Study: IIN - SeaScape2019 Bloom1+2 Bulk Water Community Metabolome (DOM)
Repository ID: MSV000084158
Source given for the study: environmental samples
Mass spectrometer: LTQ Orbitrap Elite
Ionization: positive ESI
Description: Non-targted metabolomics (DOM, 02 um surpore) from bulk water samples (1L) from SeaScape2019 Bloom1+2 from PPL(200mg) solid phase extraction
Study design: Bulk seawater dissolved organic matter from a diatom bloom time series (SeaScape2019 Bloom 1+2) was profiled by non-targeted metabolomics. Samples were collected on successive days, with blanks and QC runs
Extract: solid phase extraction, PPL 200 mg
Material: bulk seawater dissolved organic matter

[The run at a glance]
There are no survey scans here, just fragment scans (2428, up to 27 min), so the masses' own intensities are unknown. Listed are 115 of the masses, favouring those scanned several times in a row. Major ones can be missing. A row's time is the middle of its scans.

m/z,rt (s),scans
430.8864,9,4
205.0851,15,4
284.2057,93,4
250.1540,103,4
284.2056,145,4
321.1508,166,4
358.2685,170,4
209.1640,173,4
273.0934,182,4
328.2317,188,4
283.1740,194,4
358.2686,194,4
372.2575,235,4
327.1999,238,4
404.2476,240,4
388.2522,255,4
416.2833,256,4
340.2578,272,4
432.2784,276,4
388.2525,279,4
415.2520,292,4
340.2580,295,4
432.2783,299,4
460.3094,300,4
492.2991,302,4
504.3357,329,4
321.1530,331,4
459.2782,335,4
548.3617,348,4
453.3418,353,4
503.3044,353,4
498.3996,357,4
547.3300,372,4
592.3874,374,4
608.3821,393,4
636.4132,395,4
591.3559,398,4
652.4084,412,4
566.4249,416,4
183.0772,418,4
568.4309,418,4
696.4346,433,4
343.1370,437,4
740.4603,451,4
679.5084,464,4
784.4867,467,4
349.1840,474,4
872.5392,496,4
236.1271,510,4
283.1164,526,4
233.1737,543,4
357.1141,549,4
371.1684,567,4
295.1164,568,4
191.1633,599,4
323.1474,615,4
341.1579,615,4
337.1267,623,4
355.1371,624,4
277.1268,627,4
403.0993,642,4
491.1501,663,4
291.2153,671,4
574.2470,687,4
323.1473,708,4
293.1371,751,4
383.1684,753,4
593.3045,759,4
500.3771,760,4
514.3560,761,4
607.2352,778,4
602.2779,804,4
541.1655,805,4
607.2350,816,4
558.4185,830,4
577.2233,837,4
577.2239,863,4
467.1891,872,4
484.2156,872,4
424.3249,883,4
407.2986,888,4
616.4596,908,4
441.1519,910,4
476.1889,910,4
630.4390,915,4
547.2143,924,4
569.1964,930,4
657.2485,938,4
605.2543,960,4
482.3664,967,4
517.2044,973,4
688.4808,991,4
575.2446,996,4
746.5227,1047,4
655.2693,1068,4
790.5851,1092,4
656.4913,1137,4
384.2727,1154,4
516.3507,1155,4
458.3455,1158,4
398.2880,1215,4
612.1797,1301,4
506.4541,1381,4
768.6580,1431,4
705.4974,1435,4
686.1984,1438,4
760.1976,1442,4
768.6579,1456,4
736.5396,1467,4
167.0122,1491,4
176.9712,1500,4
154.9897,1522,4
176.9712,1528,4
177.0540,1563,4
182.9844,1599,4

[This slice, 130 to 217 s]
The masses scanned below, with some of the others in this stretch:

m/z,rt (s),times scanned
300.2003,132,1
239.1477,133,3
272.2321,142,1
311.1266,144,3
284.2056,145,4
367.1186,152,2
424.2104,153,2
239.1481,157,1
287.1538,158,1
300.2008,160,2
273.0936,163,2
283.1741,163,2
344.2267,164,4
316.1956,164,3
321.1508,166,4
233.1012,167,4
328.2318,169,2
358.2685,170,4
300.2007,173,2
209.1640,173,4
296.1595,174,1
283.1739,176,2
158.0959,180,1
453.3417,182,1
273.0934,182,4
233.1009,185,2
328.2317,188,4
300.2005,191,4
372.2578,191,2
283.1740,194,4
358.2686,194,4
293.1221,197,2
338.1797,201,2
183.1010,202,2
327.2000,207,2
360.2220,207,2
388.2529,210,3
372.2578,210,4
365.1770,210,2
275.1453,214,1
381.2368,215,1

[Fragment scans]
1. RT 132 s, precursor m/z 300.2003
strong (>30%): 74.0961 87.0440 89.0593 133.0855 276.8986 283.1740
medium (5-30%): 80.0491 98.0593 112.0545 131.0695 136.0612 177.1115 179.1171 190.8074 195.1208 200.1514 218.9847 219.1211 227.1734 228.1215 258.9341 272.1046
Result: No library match. No formula scored well. Precursor loses NH3 to 283.1740. Low-mass fragments fit 89.0593 C4H9O2+, 87.0440 C4H7O2+, 80.0491 C5H6N+, 74.0961 C4H12N+. Often a marker: 89.0593 (polyethylene glycol unit); isomers are possible.

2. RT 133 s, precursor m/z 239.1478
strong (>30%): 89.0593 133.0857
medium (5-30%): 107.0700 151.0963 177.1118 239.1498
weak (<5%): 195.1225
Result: [M+H]+ of C10H22O6, probably pentaethylene glycol, OCCOCCOCCOCCOCCO. Likely class: Organooxygen compounds.
Chance of each structure for C10H22O6 [M+H]+:
  pentaethylene glycol, OCCOCCOCCOCCOCCO: 0.76
  something else: 0.24
Assigned peaks:
  239.1498 = precursor
  195.1225 = C8H19O5+ (loss of C2H4O)
  177.1118 = C8H17O4+ (loss of C2H6O2)
  151.0963 = C6H15O4+ (loss of C4H8O2)
  133.0857 = C6H13O3+ (loss of C4H10O3)
  107.0700 = C4H11O3+ (loss of C6H12O3)
  89.0593 = C4H9O2+ (loss of C6H14O4)

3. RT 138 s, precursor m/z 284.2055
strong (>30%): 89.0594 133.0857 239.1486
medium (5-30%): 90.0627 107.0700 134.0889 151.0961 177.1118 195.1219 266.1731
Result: [M+NH4]+ of C12H26O6; best candidate, uncertain: 3,6,9,12,15-Pentaoxaheptadecan-1-ol, CCOCCOCCOCCOCCOCCO. Likely class: Organooxygen compounds.
Chance of each structure for C12H26O6 [M+NH4]+:
  3,6,9,12,15-Pentaoxaheptadecan-1-ol, CCOCCOCCOCCOCCOCCO: 0.54
  something else: 0.46
Assigned peaks:
  239.1486 = C10H23O6+ (loss of C2H7N)
  195.1219 = C8H19O5+ (loss of C4H11NO)
  151.0961 = C6H15O4+ (loss of C6H15NO2)
  133.0857 = C6H13O3+
  107.0700 = C4H11O3+ (loss of C8H19NO3)
  89.0594 = C4H9O2+

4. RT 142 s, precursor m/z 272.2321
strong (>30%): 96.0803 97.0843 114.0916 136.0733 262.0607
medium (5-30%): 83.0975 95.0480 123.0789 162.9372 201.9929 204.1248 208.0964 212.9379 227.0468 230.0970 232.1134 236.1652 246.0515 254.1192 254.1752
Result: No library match. No formula scored well. Low-mass fragments fit 114.0916 C6H12NO+, 96.0803 C6H10N+.

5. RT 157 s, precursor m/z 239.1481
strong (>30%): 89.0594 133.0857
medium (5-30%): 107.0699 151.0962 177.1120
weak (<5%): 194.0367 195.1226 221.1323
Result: [M+H]+ of C10H22O6, probably pentaethylene glycol, OCCOCCOCCOCCOCCO. Likely class: Organooxygen compounds.
Chance of each structure for C10H22O6 [M+H]+:
  pentaethylene glycol, OCCOCCOCCOCCOCCO: 0.75
  something else: 0.25
Assigned peaks:
  195.1226 = C8H19O5+ (loss of C2H4O)
  177.1120 = C8H17O4+ (loss of C2H6O2)
  151.0962 = C6H15O4+ (loss of C4H8O2)
  133.0857 = C6H13O3+ (loss of C4H10O3)
  107.0699 = C4H11O3+ (loss of C6H12O3)
  89.0594 = C4H9O2+ (loss of C6H14O4)

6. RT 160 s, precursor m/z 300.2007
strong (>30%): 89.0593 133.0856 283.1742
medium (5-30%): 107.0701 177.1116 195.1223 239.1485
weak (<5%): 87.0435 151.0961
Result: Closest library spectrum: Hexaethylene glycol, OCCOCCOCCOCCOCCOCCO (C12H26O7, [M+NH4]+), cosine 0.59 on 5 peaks; too weak to name it. No formula scored well. Precursor loses NH3 to 283.1742. Low-mass fragments fit 107.0701 C4H11O3+, 89.0593 C4H9O2+. Often a marker: 89.0593 (polyethylene glycol unit); isomers are possible.

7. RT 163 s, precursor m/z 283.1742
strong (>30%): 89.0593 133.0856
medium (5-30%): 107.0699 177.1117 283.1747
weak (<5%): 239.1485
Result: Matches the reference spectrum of Hexaethylene glycol. Formula C12H26O7, ion [M+H]+, structure OCCOCCOCCOCCOCCOCCO. Class: Organic oxygen compounds / Organooxygen compounds.
Assigned peaks:
  283.1747 = precursor
  239.1485 = C10H23O6+ (loss of C2H4O)
  177.1117 = C8H17O4+ (loss of C4H10O3)
  133.0856 = C6H13O3+ (loss of C6H14O4)
  89.0593 = C4H9O2+ (loss of C8H18O5)

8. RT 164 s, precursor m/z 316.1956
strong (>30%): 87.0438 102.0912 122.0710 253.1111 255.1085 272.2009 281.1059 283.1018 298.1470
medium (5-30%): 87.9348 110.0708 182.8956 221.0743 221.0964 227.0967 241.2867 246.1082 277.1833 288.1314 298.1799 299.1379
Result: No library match. No formula scored well. Low-mass fragments fit 110.0708 C5H8N3+, 102.0912 C5H12NO+, 87.0438 C4H7O2+. Often a marker: 110.0708 (histidine immonium); isomers are possible.

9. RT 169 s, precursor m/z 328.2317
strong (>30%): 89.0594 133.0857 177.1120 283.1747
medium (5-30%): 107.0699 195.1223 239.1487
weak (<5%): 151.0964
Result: [M+NH4]+ of C14H30O7; best candidate, uncertain: CCOCCOCCOCCOCCOCCOCCO. Likely class: Organooxygen compounds.
Chance of each structure for C14H30O7 [M+NH4]+:
  CCOCCOCCOCCOCCOCCOCCO: 0.63
  something else: 0.37
Assigned peaks:
  283.1747 = C12H27O7+ (loss of C2H7N)
  239.1487 = C10H23O6+ (loss of C4H11NO)
  195.1223 = C8H19O5+ (loss of C6H15NO2)
  177.1120 = C8H17O4+
  151.0964 = C6H15O4+ (loss of C8H19NO3)
  133.0857 = C6H13O3+
  107.0699 = C4H11O3+
  89.0594 = C4H9O2+

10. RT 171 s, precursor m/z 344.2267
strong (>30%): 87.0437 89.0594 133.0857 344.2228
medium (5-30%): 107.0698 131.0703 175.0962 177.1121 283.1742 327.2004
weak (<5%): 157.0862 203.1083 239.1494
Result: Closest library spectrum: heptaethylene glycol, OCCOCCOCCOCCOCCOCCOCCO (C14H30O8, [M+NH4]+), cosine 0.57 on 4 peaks; too weak to name it. No formula scored well. Precursor loses NH3 to 327.2004. Low-mass fragments fit 133.0857 C6H13O3+, 131.0703 C6H11O3+, 107.0698 C4H11O3+, 89.0594 C4H9O2+, 87.0437 C4H7O2+. Often a marker: 133.0857 (polyethylene glycol unit), 89.0594 (polyethylene glycol unit); isomers are possible.

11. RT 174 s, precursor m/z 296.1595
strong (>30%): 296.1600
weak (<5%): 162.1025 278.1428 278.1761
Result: Best ion formula, uncertain: C14H22N3O4+. This ion alone may not settle the call.

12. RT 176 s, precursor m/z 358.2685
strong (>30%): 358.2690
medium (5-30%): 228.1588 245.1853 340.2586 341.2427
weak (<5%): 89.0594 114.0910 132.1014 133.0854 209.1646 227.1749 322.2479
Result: [M+H]+ of C18H35N3O4, probably 6-[6-(6-aminohexanoylamino)hexanoylamino]hexanoic acid, NCCCCCC(=O)NCCCCCC(=O)NCCCCCC(=O)O.
Chance of each structure for C18H35N3O4 [M+H]+:
  6-[6-(6-aminohexanoylamino)hexanoylamino]hexanoic acid, NCCCCCC(=O)NCCCCCC(=O)NCCCCCC(=O)O: 0.78
  something else: 0.22
Assigned peaks:
  358.2690 = precursor
  341.2427 = C18H33N2O4+ (loss of NH3)
  340.2586 = C18H34N3O3+ (loss of H2O)
  322.2479 = C18H32N3O2+ (loss of 2 H2O)
  245.1853 = C12H25N2O3+ (loss of C6H11NO)
  228.1588 = C12H22NO3+ (loss of C6H14N2O)
  227.1749 = C12H23N2O2+ (loss of C6H13NO2)
  209.1646 = C12H21N2O+ (loss of C6H15NO3)
  132.1014 = C6H14NO2+
  114.0910 = C6H12NO+

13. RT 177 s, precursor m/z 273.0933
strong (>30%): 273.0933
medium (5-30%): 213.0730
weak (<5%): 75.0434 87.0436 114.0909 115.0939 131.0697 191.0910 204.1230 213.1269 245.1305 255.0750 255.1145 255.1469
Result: Ion C10H18NaO7+, likely [M+Na]+ of C10H18O7; structure open.
Chance of each structure for C10H18O7 [M+Na]+:
  [2-acetyloxy-3-(2,3-dihydroxypropoxy)propyl] acetate, CC(=O)OCC(COCC(O)CO)OC(C)=O: 0.17
  [3-(3-acetyloxy-2-hydroxypropoxy)-2-hydroxypropyl] acetate, CC(=O)OCC(O)COCC(O)COC(C)=O: 0.07
  something else: 0.76
Assigned peaks:
  273.0933 = precursor
  213.0730 = C8H14NaO5+ (loss of C2H4O2)
  191.0910 = C8H15O5+ (loss of C2H3NaO2)
  131.0697 = C6H11O3+ (loss of C4H7NaO4)
  87.0436 = C4H7O2+ (loss of C6H11NaO5)
  75.0434 = C3H7O2+ (loss of C7H11NaO5)

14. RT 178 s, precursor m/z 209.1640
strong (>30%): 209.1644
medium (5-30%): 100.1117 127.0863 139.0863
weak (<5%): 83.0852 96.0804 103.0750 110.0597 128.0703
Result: Ion C12H21N2O+, likely [M+H]+ of C12H20N2O; structure open.
Assigned peaks:
  209.1644 = precursor
  139.0863 = C7H11N2O+ (loss of C5H10)
  127.0863 = C6H11N2O+ (loss of C6H10)
  110.0597 = C6H8NO+ (loss of C6H13N)
  100.1117 = C6H14N+ (loss of C6H7NO)
  96.0804 = C6H10N+ (loss of C6H11NO)
  83.0852 = C6H11+ (loss of C6H10N2O)

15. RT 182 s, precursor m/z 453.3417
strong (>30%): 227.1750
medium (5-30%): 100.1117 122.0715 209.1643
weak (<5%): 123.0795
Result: Ion formula C24H45N4O4+; adduct and structure open.
Assigned peaks:
  227.1750 = C12H23N2O2+
  209.1643 = C12H21N2O+
  123.0795 = C8H11O+
  122.0715 = C6H8N3+
  100.1117 = C6H14N+

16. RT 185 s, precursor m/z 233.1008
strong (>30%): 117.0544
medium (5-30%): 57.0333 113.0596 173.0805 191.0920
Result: Ion formula C10H17O6+; adduct and structure open.
Assigned peaks:
  173.0805 = C8H13O4+ (loss of C2H4O2)
  117.0544 = C5H9O3+ (loss of C5H8O3)
  113.0596 = C6H9O2+ (loss of C4H8O4)
  57.0333 = C3H5O+ (loss of C7H12O5)

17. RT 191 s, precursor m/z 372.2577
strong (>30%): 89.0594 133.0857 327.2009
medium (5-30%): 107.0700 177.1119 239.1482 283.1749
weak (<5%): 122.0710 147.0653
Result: Ion C16H38NO8+, likely [M+NH4]+ of C16H34O8; structure open. Likely class: Organooxygen compounds.
Chance of each structure for C16H34O8 [M+NH4]+:
  CCOCCOCCOCCOCCOCCOCCOCCO: 0.20
  something else: 0.80
Assigned peaks:
  327.2009 = C14H31O8+ (loss of C2H7N)
  283.1749 = C12H27O7+ (loss of C4H11NO)
  239.1482 = C10H23O6+ (loss of C6H15NO2)
  177.1119 = C8H17O4+
  147.0653 = C6H11O4+
  133.0857 = C6H13O3+
  107.0700 = C4H11O3+
  89.0594 = C4H9O2+

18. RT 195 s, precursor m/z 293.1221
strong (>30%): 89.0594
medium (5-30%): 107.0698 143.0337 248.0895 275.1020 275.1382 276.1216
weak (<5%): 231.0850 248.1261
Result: Ion C12H21O8+, likely [M+H]+ of C12H20O8; structure open.
Chance of each structure for C12H20O8 [M+H]+:
  bis[2-(2-hydroxyethoxy)ethyl] (Z)-but-2-enedioate, O=C(C=CC(=O)OCCOCCO)OCCOCCO: 0.49
  bis(4,4-dihydroxybutyl) (Z)-but-2-enedioate, O=C(C=CC(=O)OCCCC(O)O)OCCCC(O)O: 0.04
  something else: 0.47
Assigned peaks:
  231.0850 = C10H15O6+ (loss of C2H6O2)
  143.0337 = C6H7O4+ (loss of C6H14O4)
  107.0698 = C4H11O3+ (loss of C8H10O5)
  89.0594 = C4H9O2+

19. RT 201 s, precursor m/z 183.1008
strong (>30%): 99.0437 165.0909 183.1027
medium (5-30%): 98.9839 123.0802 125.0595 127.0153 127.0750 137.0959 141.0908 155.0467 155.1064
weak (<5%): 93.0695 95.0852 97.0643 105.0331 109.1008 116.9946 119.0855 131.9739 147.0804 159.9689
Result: Ion formula C10H15O3+; adduct and structure open.
Assigned peaks:
  183.1027 = precursor
  165.0909 = C10H13O2+ (loss of H2O)
  155.1064 = C9H15O2+ (loss of CO)
  147.0804 = C10H11O+ (loss of 2 H2O)
  141.0908 = C8H13O2+ (loss of C2H2O)
  137.0959 = C9H13O+ (loss of CH2O2)
  127.0750 = C7H11O2+ (loss of C3H4O)
  125.0595 = C7H9O2+ (loss of C3H6O)
  123.0802 = C8H11O+ (loss of C2H4O2)
  119.0855 = C9H11+ (loss of CH2O2 + H2O)
  109.1008 = C8H13+ (loss of C2H2O3)
  105.0331 = C7H5O+
  99.0437 = C5H7O2+ (loss of C5H8O)
  97.0643 = C6H9O+ (loss of C4H6O2)
  95.0852 = C7H11+ (loss of C3H4O3)
  93.0695 = C7H9+ (loss of C3H6O3)

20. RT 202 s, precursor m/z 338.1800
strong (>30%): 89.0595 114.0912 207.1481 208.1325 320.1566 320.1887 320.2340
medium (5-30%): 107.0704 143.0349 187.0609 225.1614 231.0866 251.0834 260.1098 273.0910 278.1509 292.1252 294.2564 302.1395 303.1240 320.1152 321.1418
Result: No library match. No formula scored well. Low-mass fragments fit 114.0912 C6H12NO+, 107.0704 C4H11O3+, 89.0595 C4H9O2+. Often a marker: 89.0595 (polyethylene glycol unit); isomers are possible.

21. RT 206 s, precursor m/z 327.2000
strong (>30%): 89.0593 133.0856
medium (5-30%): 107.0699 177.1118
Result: Ion formula C14H31O8+; adduct and structure open. Likely class: Organooxygen compounds.
Assigned peaks:
  177.1118 = C8H17O4+ (loss of C6H14O4)
  133.0856 = C6H13O3+ (loss of C8H18O5)
  107.0699 = C4H11O3+
  89.0593 = C4H9O2+

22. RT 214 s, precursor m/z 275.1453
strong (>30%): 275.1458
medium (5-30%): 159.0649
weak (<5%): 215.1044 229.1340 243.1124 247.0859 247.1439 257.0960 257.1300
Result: Ion formula C11H24NaO6+; adduct and structure open. This ion alone may not settle the call.

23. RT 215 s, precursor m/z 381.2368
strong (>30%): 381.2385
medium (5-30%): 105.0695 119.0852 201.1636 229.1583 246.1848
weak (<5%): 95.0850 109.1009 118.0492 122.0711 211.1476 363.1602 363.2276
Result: Best formula C20H32N2O5 as [M+H]+; not identified further.
Assigned peaks:
  381.2385 = precursor
  363.2276 = C20H31N2O4+ (loss of H2O)
  246.1848 = C16H24NO+ (loss of C4H9NO4)
  229.1583 = C16H21O+ (loss of C4H12N2O4)
  201.1636 = C15H21+ (loss of C5H12N2O5)
  119.0852 = C9H11+
  118.0492 = C4H8NO3+
  109.1009 = C8H13+
  105.0695 = C8H9+
  95.0850 = C7H11+

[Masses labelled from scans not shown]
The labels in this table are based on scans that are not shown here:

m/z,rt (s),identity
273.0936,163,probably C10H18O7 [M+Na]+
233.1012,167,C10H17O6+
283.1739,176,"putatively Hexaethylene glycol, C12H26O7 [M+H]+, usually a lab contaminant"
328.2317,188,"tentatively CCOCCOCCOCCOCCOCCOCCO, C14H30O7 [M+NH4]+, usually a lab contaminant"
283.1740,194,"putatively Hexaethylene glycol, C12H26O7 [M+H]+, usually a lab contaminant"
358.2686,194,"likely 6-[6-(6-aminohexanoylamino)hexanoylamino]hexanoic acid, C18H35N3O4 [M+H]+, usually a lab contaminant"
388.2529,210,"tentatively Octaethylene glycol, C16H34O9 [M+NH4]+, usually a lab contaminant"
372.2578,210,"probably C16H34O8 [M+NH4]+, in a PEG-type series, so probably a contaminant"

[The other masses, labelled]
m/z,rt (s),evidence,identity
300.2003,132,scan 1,unknown
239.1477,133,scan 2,"likely pentaethylene glycol, C10H22O6 [M+H]+, usually a lab contaminant"
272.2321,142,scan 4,unknown
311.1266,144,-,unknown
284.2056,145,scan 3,"tentatively 3,6,9,12,15-Pentaoxaheptadecan-1-ol, C12H26O6 [M+NH4]+, usually a lab contaminant"
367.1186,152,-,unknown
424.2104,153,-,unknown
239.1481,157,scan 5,"likely pentaethylene glycol, C10H22O6 [M+H]+, usually a lab contaminant"
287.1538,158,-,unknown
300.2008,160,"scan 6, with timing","probably [M+NH4]+ of the molecule that gives 283.1741 (putatively Hexaethylene glycol), usually a lab contaminant"
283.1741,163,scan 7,"putatively Hexaethylene glycol, C12H26O7 [M+H]+, usually a lab contaminant"
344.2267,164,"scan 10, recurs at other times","unknown (perhaps background, or a peak's tail)"
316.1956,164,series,"probably a PEG-type polymer or detergent, one of a series with steps of C2H4O"
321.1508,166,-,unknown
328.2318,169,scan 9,"tentatively CCOCCOCCOCCOCCOCCOCCO, C14H30O7 [M+NH4]+, usually a lab contaminant"
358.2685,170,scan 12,"likely 6-[6-(6-aminohexanoylamino)hexanoylamino]hexanoic acid, C18H35N3O4 [M+H]+, usually a lab contaminant"
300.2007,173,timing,"probably [M+NH4]+ of the molecule that gives 283.1739 (putatively Hexaethylene glycol), usually a lab contaminant"
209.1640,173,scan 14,probably C12H20N2O [M+H]+
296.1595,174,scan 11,tentatively C14H22N3O4+
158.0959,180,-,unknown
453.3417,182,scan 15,C24H45N4O4+
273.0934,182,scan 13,probably C10H18O7 [M+Na]+
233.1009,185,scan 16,C10H17O6+
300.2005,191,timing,"probably [M+NH4]+ of the molecule that gives 283.1740 (putatively Hexaethylene glycol), usually a lab contaminant"
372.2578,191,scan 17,"probably C16H34O8 [M+NH4]+, in a PEG-type series, so probably a contaminant"
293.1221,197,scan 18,probably C12H20O8 [M+H]+
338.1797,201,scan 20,unknown
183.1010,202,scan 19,C10H15O3+
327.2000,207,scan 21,"C14H31O8+, in a PEG-type series, so probably a contaminant"
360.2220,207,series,"probably a PEG-type polymer or detergent, one of a series with steps of C2H4O"
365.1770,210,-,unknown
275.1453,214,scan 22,probably C11H24NaO6+
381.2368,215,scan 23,probably C20H32N2O5 [M+H]+

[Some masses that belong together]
- At 163 s, 2 masses probably come from one molecule, putatively Hexaethylene glycol (C12H26O7), usually a lab contaminant: 283.1741 [M+H]+ and 300.2008 [M+NH4]+.
- At 176 s, 2 masses probably come from one molecule, putatively Hexaethylene glycol (C12H26O7), usually a lab contaminant: 283.1739 [M+H]+ and 300.2007 [M+NH4]+.
- At 194 s, 2 masses probably come from one molecule, putatively Hexaethylene glycol (C12H26O7), usually a lab contaminant: 283.1740 [M+H]+ and 300.2005 [M+NH4]+.